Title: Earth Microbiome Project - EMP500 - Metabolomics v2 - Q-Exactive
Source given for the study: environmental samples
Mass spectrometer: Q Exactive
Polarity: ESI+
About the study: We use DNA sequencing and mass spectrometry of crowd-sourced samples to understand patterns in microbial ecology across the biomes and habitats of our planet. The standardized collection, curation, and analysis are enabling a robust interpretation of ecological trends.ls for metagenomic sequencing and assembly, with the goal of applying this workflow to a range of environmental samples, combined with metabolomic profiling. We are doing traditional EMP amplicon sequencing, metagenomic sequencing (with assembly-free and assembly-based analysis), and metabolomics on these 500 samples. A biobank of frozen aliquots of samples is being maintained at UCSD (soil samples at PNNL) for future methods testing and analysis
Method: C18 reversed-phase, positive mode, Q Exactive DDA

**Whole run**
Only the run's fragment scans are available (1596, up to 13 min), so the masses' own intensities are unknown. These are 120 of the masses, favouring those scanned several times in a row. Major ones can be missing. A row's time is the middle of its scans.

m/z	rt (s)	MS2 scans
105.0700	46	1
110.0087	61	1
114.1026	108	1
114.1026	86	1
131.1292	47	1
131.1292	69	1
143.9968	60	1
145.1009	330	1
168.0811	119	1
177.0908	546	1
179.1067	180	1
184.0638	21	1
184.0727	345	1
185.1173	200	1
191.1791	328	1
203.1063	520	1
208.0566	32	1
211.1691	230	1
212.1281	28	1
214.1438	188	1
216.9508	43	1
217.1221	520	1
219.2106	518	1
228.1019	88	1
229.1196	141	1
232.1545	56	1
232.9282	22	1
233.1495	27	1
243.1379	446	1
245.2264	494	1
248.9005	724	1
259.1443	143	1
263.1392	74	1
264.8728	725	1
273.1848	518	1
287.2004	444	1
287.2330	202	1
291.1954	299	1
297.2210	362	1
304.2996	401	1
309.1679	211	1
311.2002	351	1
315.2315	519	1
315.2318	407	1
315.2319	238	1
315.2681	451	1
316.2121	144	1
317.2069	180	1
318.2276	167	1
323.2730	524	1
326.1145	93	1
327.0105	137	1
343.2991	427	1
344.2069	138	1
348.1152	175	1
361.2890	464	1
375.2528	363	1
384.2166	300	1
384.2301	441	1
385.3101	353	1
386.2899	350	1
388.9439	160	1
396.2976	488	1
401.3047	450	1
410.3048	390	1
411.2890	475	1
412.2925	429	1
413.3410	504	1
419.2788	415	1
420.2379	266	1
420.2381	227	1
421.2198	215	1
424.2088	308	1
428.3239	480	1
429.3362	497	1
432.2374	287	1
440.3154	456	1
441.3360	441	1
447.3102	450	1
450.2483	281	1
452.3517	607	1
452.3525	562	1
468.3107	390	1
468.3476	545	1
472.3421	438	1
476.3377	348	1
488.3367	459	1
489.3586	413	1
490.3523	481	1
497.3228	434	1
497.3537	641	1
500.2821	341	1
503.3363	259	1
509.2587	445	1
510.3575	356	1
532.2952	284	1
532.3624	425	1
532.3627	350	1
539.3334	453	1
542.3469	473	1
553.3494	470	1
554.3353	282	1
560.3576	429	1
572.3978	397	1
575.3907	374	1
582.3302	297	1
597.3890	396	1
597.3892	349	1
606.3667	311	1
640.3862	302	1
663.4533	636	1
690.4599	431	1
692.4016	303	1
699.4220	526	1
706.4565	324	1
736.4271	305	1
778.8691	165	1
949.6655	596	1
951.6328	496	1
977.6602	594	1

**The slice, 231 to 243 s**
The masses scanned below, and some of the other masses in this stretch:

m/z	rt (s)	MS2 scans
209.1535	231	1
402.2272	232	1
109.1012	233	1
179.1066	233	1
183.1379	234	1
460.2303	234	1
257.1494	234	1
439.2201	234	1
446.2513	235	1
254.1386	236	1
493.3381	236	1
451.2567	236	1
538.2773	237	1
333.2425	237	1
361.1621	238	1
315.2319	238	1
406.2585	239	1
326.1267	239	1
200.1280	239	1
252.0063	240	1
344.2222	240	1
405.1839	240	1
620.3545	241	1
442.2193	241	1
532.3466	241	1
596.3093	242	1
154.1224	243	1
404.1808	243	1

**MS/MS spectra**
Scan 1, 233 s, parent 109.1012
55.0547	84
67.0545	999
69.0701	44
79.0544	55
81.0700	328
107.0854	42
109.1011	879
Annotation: Ion formula C8H13+; adduct and structure open. Confidence 1.00.
Assigned peaks: m/z 55.0547 C4H7+ loss of C4H6 | m/z 67.0545 C5H7+ loss of C3H6 | m/z 69.0701 C5H9+ loss of C3H4 | m/z 79.0544 C6H7+ loss of C2H6 | m/z 81.0700 C6H9+ loss of C2H4 | m/z 109.1011 C8H13+ precursor

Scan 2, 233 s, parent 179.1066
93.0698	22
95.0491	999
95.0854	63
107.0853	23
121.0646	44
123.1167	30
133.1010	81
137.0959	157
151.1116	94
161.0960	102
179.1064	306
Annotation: Ion formula C11H15O2+; adduct and structure open. Confidence 1.00.
Assigned peaks: m/z 95.0491 C6H7O+ loss of C5H8O | m/z 95.0854 C7H11+ loss of C4H4O2 | m/z 121.0646 C8H9O+ loss of C3H6O | m/z 137.0959 C9H13O+ loss of C2H2O | m/z 151.1116 C10H15O+ loss of CO | m/z 161.0960 C11H13O+ loss of H2O | m/z 179.1064 C11H15O2+ precursor

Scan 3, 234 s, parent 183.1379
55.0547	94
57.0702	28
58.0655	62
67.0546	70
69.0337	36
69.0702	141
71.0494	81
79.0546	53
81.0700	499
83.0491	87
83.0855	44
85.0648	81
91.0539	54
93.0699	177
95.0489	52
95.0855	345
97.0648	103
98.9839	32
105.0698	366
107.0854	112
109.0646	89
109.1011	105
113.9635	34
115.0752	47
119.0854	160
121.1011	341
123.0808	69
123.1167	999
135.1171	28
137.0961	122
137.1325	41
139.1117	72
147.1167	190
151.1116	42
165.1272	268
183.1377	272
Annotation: Ion formula C11H19O2+; adduct and structure open. Confidence 1.00.
Assigned peaks: m/z 55.0547 C4H7+ loss of C7H12O2 | m/z 67.0546 C5H7+ loss of C6H12O2 | m/z 69.0702 C5H9+ loss of C6H10O2 | m/z 71.0494 C4H7O+ loss of C7H12O | m/z 79.0546 C6H7+ loss of C5H12O2 | m/z 81.0700 C6H9+ loss of C5H10O2 | m/z 83.0491 C5H7O+ loss of C6H12O | m/z 83.0855 C6H11+ loss of C5H8O2 | m/z 85.0648 C5H9O+ loss of C6H10O | m/z 91.0539 C7H7+ | m/z 93.0699 C7H9+ loss of C4H10O2 | m/z 95.0489 C6H7O+ loss of C5H12O | m/z 95.0855 C7H11+ loss of C4H8O2 | m/z 97.0648 C6H9O+ loss of C5H10O | m/z 105.0698 C8H9+ | m/z 107.0854 C8H11+ loss of C3H8O2 | m/z 109.0646 C7H9O+ loss of C4H10O | m/z 109.1011 C8H13+ loss of C3H6O2 | m/z 115.0752 C6H11O2+ loss of C5H8 | m/z 119.0854 C9H11+ | m/z 123.0808 C8H11O+ loss of C3H8O | m/z 137.0961 C9H13O+ loss of C2H6O | m/z 137.1325 C10H17+ loss of CH2O2 | m/z 139.1117 C9H15O+ loss of C2H4O | m/z 147.1167 C11H15+ loss of 2 H2O | m/z 151.1116 C10H15O+ loss of CH4O | m/z 165.1272 C11H17O+ loss of H2O | m/z 183.1377 C11H19O2+ precursor

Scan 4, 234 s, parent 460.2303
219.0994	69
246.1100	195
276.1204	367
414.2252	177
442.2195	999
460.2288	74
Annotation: C23H35NNaO7+; most likely C23H35NO7 as [M+Na]+. No structure assigned. Confidence 0.82.
Assigned peaks: m/z 219.0994 C11H16NaO3+ | m/z 246.1100 C12H17NNaO3+ | m/z 276.1204 C13H19NNaO4+ loss of C10H16O3 | m/z 414.2252 C22H33NNaO5+ loss of CH2O2 | m/z 442.2195 C23H33NNaO6+ loss of H2O | m/z 460.2288 C23H35NNaO7+ precursor

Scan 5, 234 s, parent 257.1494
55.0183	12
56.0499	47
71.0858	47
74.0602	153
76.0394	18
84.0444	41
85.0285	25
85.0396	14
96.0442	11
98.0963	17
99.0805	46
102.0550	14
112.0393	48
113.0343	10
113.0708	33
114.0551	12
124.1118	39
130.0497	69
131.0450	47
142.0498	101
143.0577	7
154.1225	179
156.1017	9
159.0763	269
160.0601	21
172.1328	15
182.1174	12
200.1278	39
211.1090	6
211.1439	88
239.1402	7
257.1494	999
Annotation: Ion formula C12H21N2O4+; adduct and structure open. Confidence 0.99. Class: Carboxylic acids and derivatives.
Assigned peaks: m/z 55.0183 C3H3O+ | m/z 56.0499 C3H6N+ | m/z 71.0858 C5H11+ loss of C7H10N2O4 | m/z 74.0602 C3H8NO+ loss of C9H13NO3 | m/z 76.0394 C2H6NO2+ loss of C10H15NO2 | m/z 84.0444 C4H6NO+ loss of C8H15NO3 | m/z 85.0285 C4H5O2+ loss of C8H16N2O2 | m/z 85.0396 C3H5N2O+ loss of C9H16O3 | m/z 96.0442 C5H6NO+ loss of C7H15NO3 | m/z 98.0963 C6H12N+ loss of C6H9NO4 | m/z 99.0805 C6H11O+ loss of C6H10N2O3 | m/z 102.0550 C4H8NO2+ loss of C8H13NO2 | m/z 112.0393 C5H6NO2+ loss of C7H15NO2 | m/z 113.0708 C5H9N2O+ loss of C7H12O3 | m/z 114.0551 C5H8NO2+ loss of C7H13NO2 | m/z 124.1118 C8H14N+ loss of C4H7NO4 | m/z 130.0497 C5H8NO3+ loss of C7H13NO | m/z 131.0450 C4H7N2O3+ loss of C8H14O | m/z 142.0498 C6H8NO3+ loss of C6H13NO | m/z 154.1225 C9H16NO+ loss of C3H5NO3 | m/z 159.0763 C6H11N2O3+ loss of C6H10O | m/z 160.0601 C6H10NO4+ loss of C6H11N | m/z 172.1328 C9H18NO2+ loss of C3H3NO2 | m/z 182.1174 C10H16NO2+ loss of C2H5NO2 | m/z 200.1278 C10H18NO3+ loss of C2H3NO | m/z 211.1439 C11H19N2O2+ loss of CH2O2 | m/z 257.1494 C12H21N2O4+ precursor

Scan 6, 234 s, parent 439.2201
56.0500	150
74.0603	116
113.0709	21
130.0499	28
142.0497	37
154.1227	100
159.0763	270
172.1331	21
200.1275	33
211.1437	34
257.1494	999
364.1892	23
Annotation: Small ions: 159.0763 C6H11N2O3+, 154.1227 C9H16NO+, 74.0603 C3H8NO+, 56.0500 C3H6N+. Formula candidates: C23H32N2NaO5+, score 0.20. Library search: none.

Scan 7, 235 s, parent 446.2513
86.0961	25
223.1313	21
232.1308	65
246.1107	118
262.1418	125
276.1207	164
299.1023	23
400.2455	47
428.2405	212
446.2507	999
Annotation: C23H37NNaO6+; most likely C23H37NO6 as [M+Na]+. No structure assigned. Confidence 0.96.
Assigned peaks: m/z 86.0961 C5H12N+ | m/z 223.1313 C11H20NaO3+ | m/z 232.1308 C12H19NNaO2+ | m/z 246.1107 C12H17NNaO3+ | m/z 262.1418 C13H21NNaO3+ loss of C10H16O3 | m/z 276.1207 C13H19NNaO4+ loss of C10H18O2 | m/z 400.2455 C22H35NNaO4+ loss of CH2O2 | m/z 428.2405 C23H35NNaO5+ loss of H2O | m/z 446.2507 C23H37NNaO6+ precursor
Ranked candidates for C23H37NO6 [M+Na]+: CC(=CCCC(C)(O)CCCC1=CCN(CC(=O)O)C1=O)CCCC(C)CC(=O)O (32%) | CC(=CCCC(C)(O)CCCC1=CC(=O)N(CC(=O)O)C1)CCCC(C)CC(=O)O (5%) | Salternamide E, CC(C)CC(C)CC(C)C=CC(=O)NC1=CC(O)(CCCCC(=O)O)C(O)CC1=O (5%) | other (58%)

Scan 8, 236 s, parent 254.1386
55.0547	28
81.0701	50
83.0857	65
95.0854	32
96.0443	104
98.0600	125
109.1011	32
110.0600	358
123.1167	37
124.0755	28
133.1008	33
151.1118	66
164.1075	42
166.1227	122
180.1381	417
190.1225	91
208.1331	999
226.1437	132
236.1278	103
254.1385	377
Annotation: Ion formula C13H20NO4+; adduct and structure open. Confidence 1.00.
Assigned peaks: m/z 81.0701 C6H9+ loss of C7H11NO4 | m/z 83.0857 C6H11+ loss of C7H9NO4 | m/z 96.0443 C5H6NO+ loss of C8H14O3 | m/z 98.0600 C5H8NO+ loss of C8H12O3 | m/z 110.0600 C6H8NO+ loss of C7H12O3 | m/z 151.1118 C10H15O+ loss of C3H5NO3 | m/z 164.1075 C10H14NO+ loss of C3H6O3 | m/z 166.1227 C10H16NO+ loss of C3H4O3 | m/z 180.1381 C11H18NO+ loss of C2H2O3 | m/z 190.1225 C12H16NO+ loss of CH2O2 + H2O | m/z 208.1331 C12H18NO2+ loss of CH2O2 | m/z 226.1437 C12H20NO3+ loss of CO | m/z 236.1278 C13H18NO3+ loss of H2O | m/z 254.1385 C13H20NO4+ precursor

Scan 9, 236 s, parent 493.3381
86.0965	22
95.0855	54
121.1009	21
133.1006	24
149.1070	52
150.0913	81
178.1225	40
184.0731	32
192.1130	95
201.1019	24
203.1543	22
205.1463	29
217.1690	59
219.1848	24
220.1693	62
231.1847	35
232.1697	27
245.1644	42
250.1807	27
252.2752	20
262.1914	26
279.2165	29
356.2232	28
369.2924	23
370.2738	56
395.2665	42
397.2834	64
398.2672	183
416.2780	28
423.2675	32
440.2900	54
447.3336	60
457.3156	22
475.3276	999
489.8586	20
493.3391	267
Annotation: C26H45N4O5+; most likely C26H44N4O5 as [M+H]+. No structure assigned. Confidence 0.92.
Assigned peaks: m/z 95.0855 C7H11+ | m/z 149.1070 C9H13N2+ | m/z 150.0913 C9H12NO+ | m/z 192.1130 C10H14N3O+ | m/z 217.1690 C14H21N2+ | m/z 220.1693 C14H22NO+ | m/z 245.1644 C15H21N2O+ | m/z 370.2738 C24H36NO2+ loss of C2H9N3O3 | m/z 397.2834 C25H37N2O2+ | m/z 398.2672 C23H34N4O2+• | m/z 440.2900 C26H38N3O3+ loss of 2 H2O + NH3 | m/z 447.3336 C25H43N4O3+ loss of CH2O2 | m/z 475.3276 C26H43N4O4+ loss of H2O | m/z 493.3391 C26H45N4O5+ precursor

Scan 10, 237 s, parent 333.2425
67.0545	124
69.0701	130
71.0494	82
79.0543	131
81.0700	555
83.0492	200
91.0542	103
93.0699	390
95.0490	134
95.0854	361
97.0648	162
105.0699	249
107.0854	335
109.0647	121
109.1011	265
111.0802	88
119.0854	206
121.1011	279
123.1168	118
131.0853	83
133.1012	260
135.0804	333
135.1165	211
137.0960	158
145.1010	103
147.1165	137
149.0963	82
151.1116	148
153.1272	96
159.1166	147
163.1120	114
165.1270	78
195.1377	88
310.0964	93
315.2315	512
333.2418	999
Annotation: Ion formula C21H33O3+; adduct and structure open. Confidence 1.00.
Assigned peaks: m/z 67.0545 C5H7+ | m/z 69.0701 C5H9+ | m/z 71.0494 C4H7O+ | m/z 79.0543 C6H7+ | m/z 81.0700 C6H9+ | m/z 83.0492 C5H7O+ | m/z 91.0542 C7H7+ | m/z 93.0699 C7H9+ | m/z 95.0490 C6H7O+ | m/z 95.0854 C7H11+ | m/z 97.0648 C6H9O+ | m/z 105.0699 C8H9+ | m/z 107.0854 C8H11+ | m/z 109.0647 C7H9O+ | m/z 109.1011 C8H13+ | m/z 111.0802 C7H11O+ | m/z 119.0854 C9H11+ | m/z 131.0853 C10H11+ | m/z 135.0804 C9H11O+ loss of C12H22O2 | m/z 137.0960 C9H13O+ loss of C12H20O2 | m/z 145.1010 C11H13+ loss of C10H20O3 | m/z 147.1165 C11H15+ loss of C10H18O3 | m/z 149.0963 C10H13O+ loss of C11H20O2 | m/z 151.1116 C10H15O+ loss of C11H18O2 | m/z 153.1272 C10H17O+ loss of C11H16O2 | m/z 159.1166 C12H15+ loss of C9H18O3 | m/z 163.1120 C11H15O+ loss of C10H18O2 | m/z 165.1270 C11H17O+ loss of C10H16O2 | m/z 195.1377 C12H19O2+ loss of C9H14O | m/z 315.2315 C21H31O2+ loss of H2O | m/z 333.2418 C21H33O3+ precursor

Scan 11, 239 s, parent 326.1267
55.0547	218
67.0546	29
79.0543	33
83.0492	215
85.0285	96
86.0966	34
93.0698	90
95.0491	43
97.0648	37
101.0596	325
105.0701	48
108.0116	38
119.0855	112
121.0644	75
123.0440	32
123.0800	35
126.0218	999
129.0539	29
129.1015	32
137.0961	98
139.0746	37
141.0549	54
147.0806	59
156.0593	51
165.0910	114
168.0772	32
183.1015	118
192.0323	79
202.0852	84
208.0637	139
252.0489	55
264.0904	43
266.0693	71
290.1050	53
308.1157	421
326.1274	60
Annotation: Ion formula C12H24NO7S+; adduct and structure open. Confidence 0.93. Class: Fatty Acyls.
Assigned peaks: m/z 55.0547 C4H7+ | m/z 83.0492 C5H7O+ | m/z 85.0285 C4H5O2+ | m/z 93.0698 C7H9+ | m/z 95.0491 C6H7O+ | m/z 101.0596 C5H9O2+ | m/z 105.0701 C8H9+ | m/z 119.0855 C9H11+ | m/z 121.0644 C8H9O+ | m/z 126.0218 C2H8NO3S+ | m/z 137.0961 C9H13O+ | m/z 141.0549 C7H9O3+ | m/z 147.0806 C10H11O+ | m/z 165.0910 C10H13O2+ | m/z 183.1015 C10H15O3+ | m/z 192.0323 C6H10NO4S+ loss of C6H14O3 | m/z 208.0637 C7H14NO4S+ loss of C5H10O3 | m/z 264.0904 C10H18NO5S+ loss of C2H6O2 | m/z 266.0693 C9H16NO6S+ loss of C3H8O | m/z 290.1050 C12H20NO5S+ loss of 2 H2O | m/z 308.1157 C12H22NO6S+ loss of H2O | m/z 326.1274 C12H24NO7S+ precursor

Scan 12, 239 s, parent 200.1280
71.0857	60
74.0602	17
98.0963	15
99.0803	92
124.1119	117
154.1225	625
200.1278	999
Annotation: C10H18NO3+; most likely C10H17NO3 as [M+H]+. No structure assigned. Confidence 0.72. Class: Carboxylic acids and derivatives.
Assigned peaks: m/z 71.0857 C5H11+ loss of C5H7NO3 | m/z 99.0803 C6H11O+ loss of C4H7NO2 | m/z 124.1119 C8H14N+ loss of C2H4O3 | m/z 154.1225 C9H16NO+ loss of CH2O2 | m/z 200.1278 C10H18NO3+ precursor

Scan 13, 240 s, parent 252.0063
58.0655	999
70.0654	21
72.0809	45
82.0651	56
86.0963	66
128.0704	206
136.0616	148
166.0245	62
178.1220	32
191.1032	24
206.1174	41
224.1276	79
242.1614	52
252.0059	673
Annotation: Small ions: 166.0245 C6H4N3O3+. Formula: undetermined. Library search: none.

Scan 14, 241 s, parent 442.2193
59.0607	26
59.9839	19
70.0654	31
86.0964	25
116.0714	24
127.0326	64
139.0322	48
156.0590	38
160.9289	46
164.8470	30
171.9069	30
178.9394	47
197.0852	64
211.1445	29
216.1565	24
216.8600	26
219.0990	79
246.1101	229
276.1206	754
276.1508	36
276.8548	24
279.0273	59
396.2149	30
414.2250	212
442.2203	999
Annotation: Mass differences fit CO to 414.2250. Formula candidates: C21H36N3O3S2+, score 0.56. If right, neutral C21H35N3O3S2, [M+H]+. If C21H36N3O3S2+: assigned ions: 414.2250 C20H36N3O2S2+, 276.1206 C11H22N3OS2+, 246.1101 C10H20N3S2+, 219.0990 C9H19N2S2+, 156.0590 C6H10N3S+, 139.0322 C6H7N2S+, 127.0326 C5H7N2S+, 70.0654 C4H8N+. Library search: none.

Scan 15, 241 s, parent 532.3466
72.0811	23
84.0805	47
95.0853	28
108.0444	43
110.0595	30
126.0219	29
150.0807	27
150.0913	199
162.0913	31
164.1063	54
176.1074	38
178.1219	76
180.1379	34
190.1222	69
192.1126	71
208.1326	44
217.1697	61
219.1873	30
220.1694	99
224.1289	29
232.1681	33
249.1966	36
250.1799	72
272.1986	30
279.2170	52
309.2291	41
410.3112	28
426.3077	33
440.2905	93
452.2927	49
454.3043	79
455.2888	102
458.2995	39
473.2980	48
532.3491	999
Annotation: Small ions: 150.0913 C9H12NO+, 108.0444 C6H6NO+, 95.0853 C7H11+, 84.0805 C5H10N+, 72.0811 C4H10N+. Formula: undetermined. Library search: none.

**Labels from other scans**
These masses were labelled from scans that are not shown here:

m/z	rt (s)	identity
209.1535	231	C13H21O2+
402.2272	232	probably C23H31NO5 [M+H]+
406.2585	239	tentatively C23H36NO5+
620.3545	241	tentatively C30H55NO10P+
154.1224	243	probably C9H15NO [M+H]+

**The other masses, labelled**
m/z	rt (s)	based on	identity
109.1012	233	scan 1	C8H13+
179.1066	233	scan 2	C11H15O2+
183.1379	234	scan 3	C11H19O2+
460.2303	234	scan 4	probably C23H35NO7 [M+Na]+
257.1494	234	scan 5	C12H21N2O4+
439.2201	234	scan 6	unassigned
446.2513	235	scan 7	probably C23H37NO6 [M+Na]+
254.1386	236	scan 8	C13H20NO4+
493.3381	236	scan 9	probably C26H44N4O5 [M+H]+
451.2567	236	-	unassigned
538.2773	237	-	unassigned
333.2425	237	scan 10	C21H33O3+
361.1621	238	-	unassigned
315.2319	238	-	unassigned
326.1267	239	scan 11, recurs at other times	C12H24NO7S+ (perhaps background, or a peak's tail)
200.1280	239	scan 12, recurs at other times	probably C10H17NO3 [M+H]+ (perhaps background, or a peak's tail)
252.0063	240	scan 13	unassigned
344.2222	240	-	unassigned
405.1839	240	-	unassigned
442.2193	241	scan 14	unassigned
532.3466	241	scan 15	unassigned
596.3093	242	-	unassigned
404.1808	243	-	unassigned